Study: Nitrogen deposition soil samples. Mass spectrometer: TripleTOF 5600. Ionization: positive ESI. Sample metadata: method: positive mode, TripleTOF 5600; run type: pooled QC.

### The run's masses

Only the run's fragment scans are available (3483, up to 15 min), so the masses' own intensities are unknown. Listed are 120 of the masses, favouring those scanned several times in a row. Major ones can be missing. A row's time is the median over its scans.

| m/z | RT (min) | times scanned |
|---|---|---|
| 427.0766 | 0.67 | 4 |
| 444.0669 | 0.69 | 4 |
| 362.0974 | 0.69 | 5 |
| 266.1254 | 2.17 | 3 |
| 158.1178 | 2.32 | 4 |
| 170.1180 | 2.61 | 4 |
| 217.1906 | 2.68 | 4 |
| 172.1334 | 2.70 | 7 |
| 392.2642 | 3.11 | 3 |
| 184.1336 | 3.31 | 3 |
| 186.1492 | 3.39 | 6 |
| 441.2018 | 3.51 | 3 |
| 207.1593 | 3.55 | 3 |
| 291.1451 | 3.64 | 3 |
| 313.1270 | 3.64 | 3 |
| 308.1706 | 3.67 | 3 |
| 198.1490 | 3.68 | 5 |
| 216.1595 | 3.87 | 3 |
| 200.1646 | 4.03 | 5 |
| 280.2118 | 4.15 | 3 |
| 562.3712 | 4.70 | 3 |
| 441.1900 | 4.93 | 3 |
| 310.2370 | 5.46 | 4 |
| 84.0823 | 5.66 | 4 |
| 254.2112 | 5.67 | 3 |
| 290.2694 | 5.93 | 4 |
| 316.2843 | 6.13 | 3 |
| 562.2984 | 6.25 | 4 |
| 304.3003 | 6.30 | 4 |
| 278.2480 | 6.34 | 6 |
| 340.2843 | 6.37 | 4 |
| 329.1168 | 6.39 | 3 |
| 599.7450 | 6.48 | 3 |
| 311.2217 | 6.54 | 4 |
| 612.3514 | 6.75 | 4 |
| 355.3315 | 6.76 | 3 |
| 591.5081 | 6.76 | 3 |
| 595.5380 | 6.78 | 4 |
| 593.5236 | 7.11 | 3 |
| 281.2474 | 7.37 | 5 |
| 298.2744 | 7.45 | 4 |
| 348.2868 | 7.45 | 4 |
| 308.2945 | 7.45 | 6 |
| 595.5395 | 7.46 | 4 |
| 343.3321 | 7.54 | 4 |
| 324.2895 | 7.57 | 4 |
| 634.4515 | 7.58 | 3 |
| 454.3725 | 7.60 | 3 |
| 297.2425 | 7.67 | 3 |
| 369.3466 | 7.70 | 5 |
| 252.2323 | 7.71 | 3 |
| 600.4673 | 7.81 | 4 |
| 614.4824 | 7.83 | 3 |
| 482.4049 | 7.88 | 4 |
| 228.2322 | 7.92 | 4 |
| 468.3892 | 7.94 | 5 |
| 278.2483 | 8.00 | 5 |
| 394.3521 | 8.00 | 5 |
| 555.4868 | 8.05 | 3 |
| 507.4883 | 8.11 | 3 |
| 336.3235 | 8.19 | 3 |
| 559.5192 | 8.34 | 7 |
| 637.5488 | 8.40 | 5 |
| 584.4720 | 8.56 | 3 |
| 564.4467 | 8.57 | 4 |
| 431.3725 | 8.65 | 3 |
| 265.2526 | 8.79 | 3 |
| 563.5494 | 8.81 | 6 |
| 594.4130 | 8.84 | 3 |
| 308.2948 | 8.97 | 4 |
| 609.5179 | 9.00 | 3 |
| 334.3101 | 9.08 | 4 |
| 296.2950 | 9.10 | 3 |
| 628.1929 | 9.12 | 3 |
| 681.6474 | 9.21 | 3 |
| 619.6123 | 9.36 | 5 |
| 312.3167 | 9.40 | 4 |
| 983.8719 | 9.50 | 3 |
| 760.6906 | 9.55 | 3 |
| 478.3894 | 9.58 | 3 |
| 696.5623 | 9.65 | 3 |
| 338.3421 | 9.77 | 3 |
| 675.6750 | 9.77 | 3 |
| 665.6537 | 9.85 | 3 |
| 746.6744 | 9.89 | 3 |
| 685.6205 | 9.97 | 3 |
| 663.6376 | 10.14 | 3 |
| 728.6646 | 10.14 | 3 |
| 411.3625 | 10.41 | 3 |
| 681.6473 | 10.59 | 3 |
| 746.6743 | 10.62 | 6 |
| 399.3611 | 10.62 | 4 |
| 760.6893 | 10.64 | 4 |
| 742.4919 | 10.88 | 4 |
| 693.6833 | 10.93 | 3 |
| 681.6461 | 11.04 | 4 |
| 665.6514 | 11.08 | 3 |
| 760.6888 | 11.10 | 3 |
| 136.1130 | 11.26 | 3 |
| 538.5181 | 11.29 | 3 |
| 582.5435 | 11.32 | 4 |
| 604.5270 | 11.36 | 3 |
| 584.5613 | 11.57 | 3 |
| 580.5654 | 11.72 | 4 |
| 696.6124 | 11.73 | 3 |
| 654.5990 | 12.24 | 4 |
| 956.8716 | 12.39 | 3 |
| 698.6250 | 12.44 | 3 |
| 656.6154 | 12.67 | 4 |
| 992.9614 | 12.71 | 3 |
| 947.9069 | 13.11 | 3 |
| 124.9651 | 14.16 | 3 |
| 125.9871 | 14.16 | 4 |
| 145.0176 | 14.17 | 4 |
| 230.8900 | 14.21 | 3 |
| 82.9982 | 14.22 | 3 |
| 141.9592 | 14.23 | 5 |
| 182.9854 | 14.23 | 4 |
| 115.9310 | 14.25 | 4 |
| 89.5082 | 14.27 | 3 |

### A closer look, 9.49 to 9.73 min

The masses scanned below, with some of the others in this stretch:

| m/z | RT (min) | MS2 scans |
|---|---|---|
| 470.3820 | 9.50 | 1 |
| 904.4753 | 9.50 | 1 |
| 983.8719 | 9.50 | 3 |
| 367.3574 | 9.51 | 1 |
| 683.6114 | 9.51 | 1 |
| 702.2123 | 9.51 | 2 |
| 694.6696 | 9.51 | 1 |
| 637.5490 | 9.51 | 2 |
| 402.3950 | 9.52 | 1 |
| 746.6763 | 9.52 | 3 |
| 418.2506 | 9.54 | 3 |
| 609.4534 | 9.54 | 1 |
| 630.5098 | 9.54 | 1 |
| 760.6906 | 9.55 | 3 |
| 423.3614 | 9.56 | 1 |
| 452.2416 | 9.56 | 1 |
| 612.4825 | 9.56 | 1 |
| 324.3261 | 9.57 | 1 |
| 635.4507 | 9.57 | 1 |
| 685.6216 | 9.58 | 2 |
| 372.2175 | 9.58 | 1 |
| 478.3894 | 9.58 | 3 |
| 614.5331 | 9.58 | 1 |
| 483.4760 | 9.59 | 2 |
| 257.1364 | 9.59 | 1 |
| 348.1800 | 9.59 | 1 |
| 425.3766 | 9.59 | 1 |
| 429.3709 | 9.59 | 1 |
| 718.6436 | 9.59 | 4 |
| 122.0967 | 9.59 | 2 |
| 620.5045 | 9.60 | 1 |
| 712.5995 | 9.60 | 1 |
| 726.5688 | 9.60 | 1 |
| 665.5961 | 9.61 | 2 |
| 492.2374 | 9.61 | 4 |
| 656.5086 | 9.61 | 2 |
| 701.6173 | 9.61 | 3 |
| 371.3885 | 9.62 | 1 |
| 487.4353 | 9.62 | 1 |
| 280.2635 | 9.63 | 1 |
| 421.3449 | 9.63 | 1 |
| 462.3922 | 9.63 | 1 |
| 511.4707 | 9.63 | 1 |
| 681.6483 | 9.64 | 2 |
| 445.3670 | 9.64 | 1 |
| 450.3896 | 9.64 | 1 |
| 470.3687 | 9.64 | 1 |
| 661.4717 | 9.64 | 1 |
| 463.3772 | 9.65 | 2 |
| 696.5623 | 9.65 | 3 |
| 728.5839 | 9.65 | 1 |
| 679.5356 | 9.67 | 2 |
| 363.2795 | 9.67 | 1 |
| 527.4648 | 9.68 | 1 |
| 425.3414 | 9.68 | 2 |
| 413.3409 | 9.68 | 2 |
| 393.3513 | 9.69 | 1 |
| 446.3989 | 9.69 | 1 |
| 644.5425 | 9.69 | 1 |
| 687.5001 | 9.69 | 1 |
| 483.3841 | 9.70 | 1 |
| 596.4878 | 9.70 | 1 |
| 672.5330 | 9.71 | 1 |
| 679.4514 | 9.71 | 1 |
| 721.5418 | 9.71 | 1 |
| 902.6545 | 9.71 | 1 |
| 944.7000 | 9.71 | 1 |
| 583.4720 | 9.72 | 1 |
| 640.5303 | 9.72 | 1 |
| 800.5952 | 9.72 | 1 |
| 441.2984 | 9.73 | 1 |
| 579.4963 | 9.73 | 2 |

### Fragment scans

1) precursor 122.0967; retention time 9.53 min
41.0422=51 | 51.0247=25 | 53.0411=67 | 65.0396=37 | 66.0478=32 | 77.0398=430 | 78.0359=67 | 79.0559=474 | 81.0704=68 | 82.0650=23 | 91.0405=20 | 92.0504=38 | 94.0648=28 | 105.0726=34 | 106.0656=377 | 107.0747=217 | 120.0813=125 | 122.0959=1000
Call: Fragment formulas: 79.0559 C6H7+, 77.0398 C6H5+. C8H12N+; most likely C8H11N as [M+H]+. No structure assigned. Class: Pyridines and derivatives.
Candidates for C8H11N [M+H]+, with the chance of each: 2,4,6-Trimethylpyridine, Cc1cc(C)nc(C)c1, p=15%; 2,3,6-trimethylpyridine, Cc1ccc(C)c(C)n1, p=6%; 2,3,5-Trimethylpyridine, Cc1cnc(C)c(C)c1, p=4%; none of these, p=75%

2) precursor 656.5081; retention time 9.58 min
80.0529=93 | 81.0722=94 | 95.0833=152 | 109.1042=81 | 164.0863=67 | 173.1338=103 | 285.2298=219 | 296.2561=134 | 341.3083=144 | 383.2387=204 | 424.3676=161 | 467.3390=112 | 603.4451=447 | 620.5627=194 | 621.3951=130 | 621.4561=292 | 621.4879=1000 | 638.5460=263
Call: The ion is C37H70NO8+. A better scan would help confirm this.

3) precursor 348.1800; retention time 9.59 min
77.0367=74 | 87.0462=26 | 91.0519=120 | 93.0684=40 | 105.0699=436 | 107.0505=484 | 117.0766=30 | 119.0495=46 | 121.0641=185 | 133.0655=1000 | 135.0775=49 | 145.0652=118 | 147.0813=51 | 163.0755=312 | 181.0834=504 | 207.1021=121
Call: C19H26NO5+; most likely C19H22O5 as [M+NH4]+. No structure assigned.
Candidates for C19H22O5 [M+NH4]+, with the chance of each: OCC(O)COc1ccc(Cc2ccc(OCC3CO3)cc2)cc1, p=14%; OCC(O)COc1ccccc1Cc1ccccc1OCC1CO1, p=6%; OCC(O)COc1ccccc1Cc1ccc(OCC2CO2)cc1, p=5%; none of these, p=75%

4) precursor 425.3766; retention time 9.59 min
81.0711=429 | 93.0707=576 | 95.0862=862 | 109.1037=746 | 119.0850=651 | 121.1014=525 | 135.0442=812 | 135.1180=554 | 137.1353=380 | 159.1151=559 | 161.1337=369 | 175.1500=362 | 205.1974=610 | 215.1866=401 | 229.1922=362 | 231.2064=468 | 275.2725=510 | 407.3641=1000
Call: Assigned product ions: 407.3641 C30H47+, 205.1974 C15H25+, 119.0850 C9H11+, 95.0862 C7H11+. The ion is C30H49O+. Class: Prenol lipids.
Candidates, with the chance of each: Lupenone, C=C(C)C1CCC2(C)CCC3(C)C(CCC4C5(C)CCC(=O)C(C)(C)C5CCC43C)C12 as [M+H]+, p=7%; Protopanaxadiol, CC(C)=CCCC(C)(O)C1CCC2(C)C1C(O)CC1C3(C)CCC(O)C(C)(C)C3CCC12C as [M+H-2H2O]+, p=6%; none of these, p=87%

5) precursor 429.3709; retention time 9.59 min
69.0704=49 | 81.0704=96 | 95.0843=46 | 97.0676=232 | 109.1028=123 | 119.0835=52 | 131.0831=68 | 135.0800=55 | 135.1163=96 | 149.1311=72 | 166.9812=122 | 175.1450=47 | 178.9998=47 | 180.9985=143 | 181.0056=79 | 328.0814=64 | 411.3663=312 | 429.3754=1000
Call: Assigned product ions: 411.3663 C29H47O+, 109.1028 C8H13+. Tentative composition C29H49O2+.

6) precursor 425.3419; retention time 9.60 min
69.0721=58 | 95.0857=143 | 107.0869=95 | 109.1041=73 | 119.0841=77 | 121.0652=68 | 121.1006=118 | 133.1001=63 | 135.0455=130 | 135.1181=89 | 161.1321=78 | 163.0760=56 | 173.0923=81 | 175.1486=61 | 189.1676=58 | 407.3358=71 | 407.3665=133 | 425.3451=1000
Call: The ion is C29H45O2+.

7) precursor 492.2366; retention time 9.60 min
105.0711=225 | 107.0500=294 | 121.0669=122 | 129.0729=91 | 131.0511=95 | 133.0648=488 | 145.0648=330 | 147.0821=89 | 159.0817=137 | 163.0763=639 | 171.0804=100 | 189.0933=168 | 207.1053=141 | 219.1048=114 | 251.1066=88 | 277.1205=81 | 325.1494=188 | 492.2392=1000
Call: Peaks explained: 189.0933 C12H13O2+, 163.0763 C10H11O2+, 145.0648 C10H9O+, 133.0648 C9H9O+, 107.0500 C7H7O+, 105.0711 C8H9+. The ion is C29H34NO6+.

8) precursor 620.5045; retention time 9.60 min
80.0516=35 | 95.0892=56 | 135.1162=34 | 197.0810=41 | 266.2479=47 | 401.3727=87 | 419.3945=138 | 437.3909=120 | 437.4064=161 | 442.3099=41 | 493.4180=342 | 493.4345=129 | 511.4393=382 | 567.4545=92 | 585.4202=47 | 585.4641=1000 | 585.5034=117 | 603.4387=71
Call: Precursor loses H2O + NH3 to 585.4641. Candidate ion formulas, none certain: C34H71NO6P+, score 0.32. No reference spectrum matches.

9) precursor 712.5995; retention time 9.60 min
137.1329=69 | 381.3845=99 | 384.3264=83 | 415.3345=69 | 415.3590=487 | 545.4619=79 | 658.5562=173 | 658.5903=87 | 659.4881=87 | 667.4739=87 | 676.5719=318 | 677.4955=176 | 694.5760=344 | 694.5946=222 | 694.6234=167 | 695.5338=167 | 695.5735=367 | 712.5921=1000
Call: Precursor loses NH3 to 695.5735, H2O to 694.5946. No confident formula. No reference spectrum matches.

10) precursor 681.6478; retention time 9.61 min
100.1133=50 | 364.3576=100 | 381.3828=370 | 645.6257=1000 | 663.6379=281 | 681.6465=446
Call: Fragments: 663.6379 C42H83N2O3+, 645.6257 C42H81N2O2+, 381.3828 C24H49N2O+. C42H85N2O4+; most likely C42H84N2O4 as [M+H]+. No structure assigned.

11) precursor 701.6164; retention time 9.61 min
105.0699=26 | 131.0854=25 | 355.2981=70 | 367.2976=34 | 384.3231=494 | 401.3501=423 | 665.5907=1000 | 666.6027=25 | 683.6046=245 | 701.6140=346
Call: Precursor loses H2O to 683.6046. Tentative composition C44H81N2O4+. Class: Fatty Acyls.

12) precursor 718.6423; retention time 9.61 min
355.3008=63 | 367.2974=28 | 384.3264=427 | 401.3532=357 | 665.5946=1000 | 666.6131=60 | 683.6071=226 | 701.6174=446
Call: Precursor loses NH3 to 701.6174, H2O + NH3 to 683.6071. Assigned product ions: 701.6174 C44H81N2O4+, 683.6071 C44H79N2O3+, 666.6131 C40H80N3O4+, 665.5946 C44H77N2O2+, 401.3532 C26H45N2O+, 355.3008 C25H39O+. C44H84N3O4+; most likely C44H80N2O4 as [M+NH4]+. No structure assigned.

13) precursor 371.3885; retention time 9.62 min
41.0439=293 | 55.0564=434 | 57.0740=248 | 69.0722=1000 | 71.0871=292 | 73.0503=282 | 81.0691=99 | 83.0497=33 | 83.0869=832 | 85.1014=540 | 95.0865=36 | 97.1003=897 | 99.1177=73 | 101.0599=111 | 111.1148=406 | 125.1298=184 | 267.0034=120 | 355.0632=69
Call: The ion is C24H51O2+. A better scan would help confirm this.

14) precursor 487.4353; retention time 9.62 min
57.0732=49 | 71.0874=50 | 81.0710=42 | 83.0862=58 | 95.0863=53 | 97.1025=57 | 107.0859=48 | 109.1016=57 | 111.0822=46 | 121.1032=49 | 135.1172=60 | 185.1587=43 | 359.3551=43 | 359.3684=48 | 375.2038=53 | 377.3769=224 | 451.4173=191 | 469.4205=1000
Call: Precursor loses 2 H2O to 451.4173. Assigned product ions: 451.4173 C29H55O3+, 377.3769 C26H49O+, 135.1172 C10H15+, 109.1016 C8H13+, 97.1025 C7H13+, 83.0862 C6H11+. The ion is C29H59O5+.

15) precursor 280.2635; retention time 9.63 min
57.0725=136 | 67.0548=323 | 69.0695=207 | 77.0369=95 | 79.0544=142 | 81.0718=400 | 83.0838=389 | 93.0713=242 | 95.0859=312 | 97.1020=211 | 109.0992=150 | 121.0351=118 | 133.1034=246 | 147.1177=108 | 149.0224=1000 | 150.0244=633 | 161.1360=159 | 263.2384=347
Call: Precursor loses NH3 to 263.2384. Fragments: 263.2384 C18H31O+, 81.0718 C6H9+. Tentative composition C18H34NO+. Some main peaks are unassigned, so the spectrum may be mixed.

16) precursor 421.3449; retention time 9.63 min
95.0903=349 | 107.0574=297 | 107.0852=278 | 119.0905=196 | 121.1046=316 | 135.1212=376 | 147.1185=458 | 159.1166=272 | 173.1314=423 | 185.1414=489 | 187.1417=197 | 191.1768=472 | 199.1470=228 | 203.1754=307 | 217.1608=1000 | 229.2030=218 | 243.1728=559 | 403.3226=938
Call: The ion is C30H45O+. A better scan would help confirm this.

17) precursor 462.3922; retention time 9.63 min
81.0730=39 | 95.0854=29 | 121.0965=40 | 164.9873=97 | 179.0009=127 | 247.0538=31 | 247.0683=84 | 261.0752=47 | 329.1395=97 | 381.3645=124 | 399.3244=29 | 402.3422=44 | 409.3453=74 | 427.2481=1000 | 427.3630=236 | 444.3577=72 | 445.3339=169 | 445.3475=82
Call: Tentative composition C29H52NO3+. This ion alone may not settle the call. Some main peaks are unassigned, so the spectrum may be mixed.

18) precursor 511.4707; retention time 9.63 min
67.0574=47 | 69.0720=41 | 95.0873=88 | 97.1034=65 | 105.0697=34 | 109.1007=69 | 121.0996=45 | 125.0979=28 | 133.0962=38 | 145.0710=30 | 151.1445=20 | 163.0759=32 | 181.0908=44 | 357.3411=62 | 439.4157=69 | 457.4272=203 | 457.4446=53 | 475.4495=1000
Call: Precursor loses 2 H2O to 475.4495. Fragment formulas: 475.4495 C32H59O2+, 457.4272 C28H57O4+, 95.0873 C7H11+. Tentative composition C32H63O4+.

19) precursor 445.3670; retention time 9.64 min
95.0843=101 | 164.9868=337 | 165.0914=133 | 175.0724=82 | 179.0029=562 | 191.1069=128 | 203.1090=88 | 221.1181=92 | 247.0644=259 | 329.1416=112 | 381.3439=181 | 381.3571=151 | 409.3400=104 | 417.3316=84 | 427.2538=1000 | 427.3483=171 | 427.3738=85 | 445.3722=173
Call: Tentative composition C29H49O3+. A better scan would help confirm this. Some main peaks are unassigned, so the spectrum may be mixed.

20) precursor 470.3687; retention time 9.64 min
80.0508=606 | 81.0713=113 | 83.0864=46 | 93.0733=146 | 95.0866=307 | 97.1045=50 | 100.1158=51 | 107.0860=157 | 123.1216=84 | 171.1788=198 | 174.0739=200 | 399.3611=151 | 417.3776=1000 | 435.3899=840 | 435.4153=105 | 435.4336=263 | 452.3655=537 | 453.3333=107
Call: Fragments with one fitting formula: 95.0866 C7H11+, 81.0713 C6H9+, 80.0508 C5H6N+. No confident formula. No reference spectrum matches.

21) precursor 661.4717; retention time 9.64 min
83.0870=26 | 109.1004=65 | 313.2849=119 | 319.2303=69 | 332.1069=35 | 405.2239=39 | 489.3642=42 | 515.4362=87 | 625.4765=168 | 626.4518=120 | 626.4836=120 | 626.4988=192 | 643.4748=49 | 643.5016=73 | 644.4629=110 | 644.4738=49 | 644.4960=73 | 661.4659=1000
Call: Tentative composition C37H66NaO8+. This ion alone may not settle the call.

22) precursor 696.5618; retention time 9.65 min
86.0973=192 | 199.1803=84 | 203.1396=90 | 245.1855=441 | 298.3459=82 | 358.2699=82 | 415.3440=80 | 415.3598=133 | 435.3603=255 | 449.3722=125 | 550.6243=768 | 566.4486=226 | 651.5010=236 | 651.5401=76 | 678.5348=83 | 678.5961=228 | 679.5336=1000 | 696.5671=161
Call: Precursor loses NH3 to 679.5336, C2H7N to 651.5010. C38H74N5O6+; most likely C38H70N4O6 as [M+NH4]+. No structure assigned. A better scan would help confirm this.

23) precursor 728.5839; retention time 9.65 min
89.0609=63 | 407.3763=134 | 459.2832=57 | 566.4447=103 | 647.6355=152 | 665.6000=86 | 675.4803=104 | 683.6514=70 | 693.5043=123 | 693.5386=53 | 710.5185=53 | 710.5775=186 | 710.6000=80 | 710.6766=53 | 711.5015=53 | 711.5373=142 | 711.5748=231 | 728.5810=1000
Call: Precursor loses H2O to 710.5775. Fragments with one fitting formula: 89.0609 C4H9O2+. Commonly read as 89.0609 (polyethylene glycol unit), though other structures fit. No confident formula. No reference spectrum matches.

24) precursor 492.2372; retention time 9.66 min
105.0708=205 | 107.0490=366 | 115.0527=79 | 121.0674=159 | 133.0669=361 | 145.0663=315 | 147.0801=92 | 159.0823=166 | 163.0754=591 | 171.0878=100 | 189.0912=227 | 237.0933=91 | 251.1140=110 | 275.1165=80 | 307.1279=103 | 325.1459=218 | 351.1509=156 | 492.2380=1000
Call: Assigned ions: 163.0754 C10H11O2+, 145.0663 C10H9O+, 133.0669 C9H9O+, 107.0490 C7H7O+. The ion is C29H34NO6+.

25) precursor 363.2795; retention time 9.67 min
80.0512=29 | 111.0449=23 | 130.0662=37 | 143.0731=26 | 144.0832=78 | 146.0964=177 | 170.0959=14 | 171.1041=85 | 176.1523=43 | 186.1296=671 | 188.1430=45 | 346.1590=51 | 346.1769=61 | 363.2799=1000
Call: Assigned ions: 188.1430 C13H18N+, 186.1296 C13H16N+, 146.0964 C10H12N+, 130.0662 C9H8N+, 80.0512 C5H6N+. [M+H]+ of C25H34N2; a weak lead is Bis(2,6-diisopropylphenyl)carbodiimide, CC(C)c1cccc(C(C)C)c1N=C=Nc1c(C(C)C)cccc1C(C)C or something close to it.
Candidates for C25H34N2 [M+H]+, with the chance of each: Bis(2,6-diisopropylphenyl)carbodiimide, CC(C)c1cccc(C(C)C)c1N=C=Nc1c(C(C)C)cccc1C(C)C, p=34%; N,N'-bis[2,3-di(propan-2-yl)phenyl]methanediimine, CC(C)c1cccc(N=C=Nc2cccc(C(C)C)c2C(C)C)c1C(C)C, p=4%; CC(C)c1ccc(N=C=Nc2c(C(C)C)cccc2C(C)C)c(C(C)C)c1, p=4%; none of these, p=58%

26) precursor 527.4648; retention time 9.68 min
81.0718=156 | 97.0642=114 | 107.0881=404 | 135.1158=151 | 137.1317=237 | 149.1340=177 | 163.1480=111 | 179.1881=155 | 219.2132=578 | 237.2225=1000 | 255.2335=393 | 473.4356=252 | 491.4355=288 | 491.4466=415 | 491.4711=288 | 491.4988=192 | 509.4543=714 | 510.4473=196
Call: Precursor loses H2O to 509.4543, 2 H2O to 491.4466, 3 H2O to 473.4356. Tentative composition C32H63O5+. A better scan would help confirm this.
Candidates for C32H62O5 [M+H]+, with the chance of each: 16-hydroxyhexadecanoyl 16-hydroxyhexadecanoate, O=C(CCCCCCCCCCCCCCCO)OC(=O)CCCCCCCCCCCCCCCO, p=7%; 16-(16-hydroxyhexadecanoyloxy)hexadecanoic acid, O=C(O)CCCCCCCCCCCCCCCOC(=O)CCCCCCCCCCCCCCCO, p=5%; none of these, p=88%

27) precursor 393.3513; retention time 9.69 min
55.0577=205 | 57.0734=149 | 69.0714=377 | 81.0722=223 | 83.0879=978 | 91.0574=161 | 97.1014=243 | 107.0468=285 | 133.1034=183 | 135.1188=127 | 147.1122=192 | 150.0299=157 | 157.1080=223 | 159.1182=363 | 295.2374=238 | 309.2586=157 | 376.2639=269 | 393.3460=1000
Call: Fragments with one fitting formula: 135.1188 C10H15+, 97.1014 C7H13+, 69.0714 C5H9+. No confident formula. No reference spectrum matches.

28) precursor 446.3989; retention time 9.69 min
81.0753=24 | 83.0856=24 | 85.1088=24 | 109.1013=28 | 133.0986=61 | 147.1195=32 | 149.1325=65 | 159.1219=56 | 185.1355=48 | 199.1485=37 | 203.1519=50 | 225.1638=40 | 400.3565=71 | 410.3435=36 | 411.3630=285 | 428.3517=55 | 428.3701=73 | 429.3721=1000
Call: Precursor loses NH3 to 429.3721, H2O + NH3 to 411.3630. Fragment formulas: 429.3721 C29H49O2+, 411.3630 C29H47O+. Tentative composition C29H52NO2+.

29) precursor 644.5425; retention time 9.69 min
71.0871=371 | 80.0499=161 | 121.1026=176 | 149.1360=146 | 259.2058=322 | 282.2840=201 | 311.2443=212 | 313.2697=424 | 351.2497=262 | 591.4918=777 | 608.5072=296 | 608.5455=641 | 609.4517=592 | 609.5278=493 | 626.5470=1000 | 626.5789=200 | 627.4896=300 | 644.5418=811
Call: Fragments with one fitting formula: 121.1026 C9H13+, 71.0871 C5H11+. No confident formula. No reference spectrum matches.

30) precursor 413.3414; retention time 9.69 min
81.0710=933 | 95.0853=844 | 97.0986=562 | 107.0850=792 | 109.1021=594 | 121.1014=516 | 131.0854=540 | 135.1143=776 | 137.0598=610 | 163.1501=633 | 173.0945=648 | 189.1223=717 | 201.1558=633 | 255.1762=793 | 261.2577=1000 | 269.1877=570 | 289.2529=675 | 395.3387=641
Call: Candidate ion formulas, none certain: C28H45O2+, score 0.65. Assuming C28H45O2+: assigned ions: 261.2577 C19H33+, 255.1762 C18H23O+, 95.0853 C7H11+, 81.0710 C6H9+. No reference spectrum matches.

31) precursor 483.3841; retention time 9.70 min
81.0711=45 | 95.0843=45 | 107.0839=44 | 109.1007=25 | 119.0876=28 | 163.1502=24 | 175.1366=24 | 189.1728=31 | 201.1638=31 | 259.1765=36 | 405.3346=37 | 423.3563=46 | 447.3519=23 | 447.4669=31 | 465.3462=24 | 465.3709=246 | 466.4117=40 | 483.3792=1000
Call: Precursor loses H2O to 465.3709, C6H6 to 405.3346. Tentative composition C32H51O3+.

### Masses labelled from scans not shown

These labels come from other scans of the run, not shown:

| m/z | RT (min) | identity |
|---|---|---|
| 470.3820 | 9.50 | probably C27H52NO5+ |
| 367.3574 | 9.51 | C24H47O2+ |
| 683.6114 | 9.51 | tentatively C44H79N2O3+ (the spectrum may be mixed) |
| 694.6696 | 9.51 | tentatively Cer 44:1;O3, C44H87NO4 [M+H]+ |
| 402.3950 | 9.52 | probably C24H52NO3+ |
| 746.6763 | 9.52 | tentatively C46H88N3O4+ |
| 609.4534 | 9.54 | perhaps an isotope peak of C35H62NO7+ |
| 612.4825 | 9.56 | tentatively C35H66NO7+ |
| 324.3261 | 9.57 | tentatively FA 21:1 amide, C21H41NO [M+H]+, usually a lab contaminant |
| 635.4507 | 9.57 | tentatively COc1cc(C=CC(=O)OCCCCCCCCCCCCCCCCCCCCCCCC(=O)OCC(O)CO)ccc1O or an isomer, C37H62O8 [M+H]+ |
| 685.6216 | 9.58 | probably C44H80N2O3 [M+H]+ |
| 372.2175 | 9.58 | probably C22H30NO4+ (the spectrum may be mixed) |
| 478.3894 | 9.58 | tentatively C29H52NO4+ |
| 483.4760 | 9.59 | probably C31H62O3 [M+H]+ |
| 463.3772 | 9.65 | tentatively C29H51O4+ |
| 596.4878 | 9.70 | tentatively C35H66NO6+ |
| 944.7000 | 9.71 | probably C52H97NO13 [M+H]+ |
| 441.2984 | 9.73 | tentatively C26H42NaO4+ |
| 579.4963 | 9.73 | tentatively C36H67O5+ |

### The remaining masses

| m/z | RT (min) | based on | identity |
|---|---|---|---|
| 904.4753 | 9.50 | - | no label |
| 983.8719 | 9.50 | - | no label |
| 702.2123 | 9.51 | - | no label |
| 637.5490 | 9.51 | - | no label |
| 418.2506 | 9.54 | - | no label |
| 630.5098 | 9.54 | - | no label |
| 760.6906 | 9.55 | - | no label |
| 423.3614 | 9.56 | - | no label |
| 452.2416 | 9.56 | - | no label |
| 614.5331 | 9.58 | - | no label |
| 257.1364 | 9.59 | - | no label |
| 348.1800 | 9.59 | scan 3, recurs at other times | probably C19H22O5 [M+NH4]+ (perhaps background, or a peak's tail) |
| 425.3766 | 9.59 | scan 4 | C30H49O+ |
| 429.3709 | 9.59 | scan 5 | tentatively C29H49O2+ |
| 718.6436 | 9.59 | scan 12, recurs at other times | probably C44H80N2O4 [M+NH4]+ (perhaps background, or a peak's tail) |
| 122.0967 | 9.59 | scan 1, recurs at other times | probably C8H11N [M+H]+ (perhaps background, or a peak's tail) |
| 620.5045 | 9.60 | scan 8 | no label |
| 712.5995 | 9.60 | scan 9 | no label |
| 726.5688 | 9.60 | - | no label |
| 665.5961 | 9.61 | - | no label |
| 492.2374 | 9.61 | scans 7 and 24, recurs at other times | C29H34NO6+ (perhaps background, or a peak's tail) |
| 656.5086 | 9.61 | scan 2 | probably C37H70NO8+ |
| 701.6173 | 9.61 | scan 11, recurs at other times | tentatively C44H81N2O4+ (perhaps background, or a peak's tail) |
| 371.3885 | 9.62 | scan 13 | probably C24H51O2+ |
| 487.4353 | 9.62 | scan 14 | probably C29H59O5+ |
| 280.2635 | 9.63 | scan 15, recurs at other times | tentatively C18H34NO+ (the spectrum may be mixed) (perhaps background, or a peak's tail) |
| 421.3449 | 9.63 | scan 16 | probably C30H45O+ |
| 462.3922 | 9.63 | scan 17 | tentatively C29H52NO3+ (the spectrum may be mixed) |
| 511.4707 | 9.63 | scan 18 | tentatively C32H63O4+ |
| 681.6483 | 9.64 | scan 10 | probably C42H84N2O4 [M+H]+ |
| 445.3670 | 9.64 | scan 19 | tentatively C29H49O3+ (the spectrum may be mixed) |
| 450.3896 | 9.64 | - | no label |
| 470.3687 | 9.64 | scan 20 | no label |
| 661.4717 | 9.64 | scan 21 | tentatively C37H66NaO8+ |
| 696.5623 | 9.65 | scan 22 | probably C38H70N4O6 [M+NH4]+ |
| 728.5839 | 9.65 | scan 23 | no label |
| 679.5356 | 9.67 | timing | probably [M+H]+ of the molecule that gives 696.5623 (C38H70N4O6) |
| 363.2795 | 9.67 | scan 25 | tentatively Bis(2,6-diisopropylphenyl)carbodiimide or an isomer, C25H34N2 [M+H]+, usually a lab contaminant |
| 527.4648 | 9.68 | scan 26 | tentatively C32H63O5+ |
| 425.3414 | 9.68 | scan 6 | C29H45O2+ |
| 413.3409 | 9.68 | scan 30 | no label |
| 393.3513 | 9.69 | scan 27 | no label |
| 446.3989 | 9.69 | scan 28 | tentatively C29H52NO2+ |
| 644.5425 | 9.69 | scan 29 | no label |
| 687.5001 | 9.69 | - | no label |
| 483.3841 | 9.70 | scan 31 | tentatively C32H51O3+ |
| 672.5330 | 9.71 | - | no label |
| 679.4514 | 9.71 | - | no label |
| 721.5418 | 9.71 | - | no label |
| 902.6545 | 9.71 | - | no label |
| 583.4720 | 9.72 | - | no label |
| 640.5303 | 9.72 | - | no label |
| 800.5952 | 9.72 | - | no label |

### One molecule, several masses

- At 9.65 min, 2 masses probably come from one molecule, C38H70N4O6: 696.5623 [M+NH4]+ and 679.5356 [M+H]+.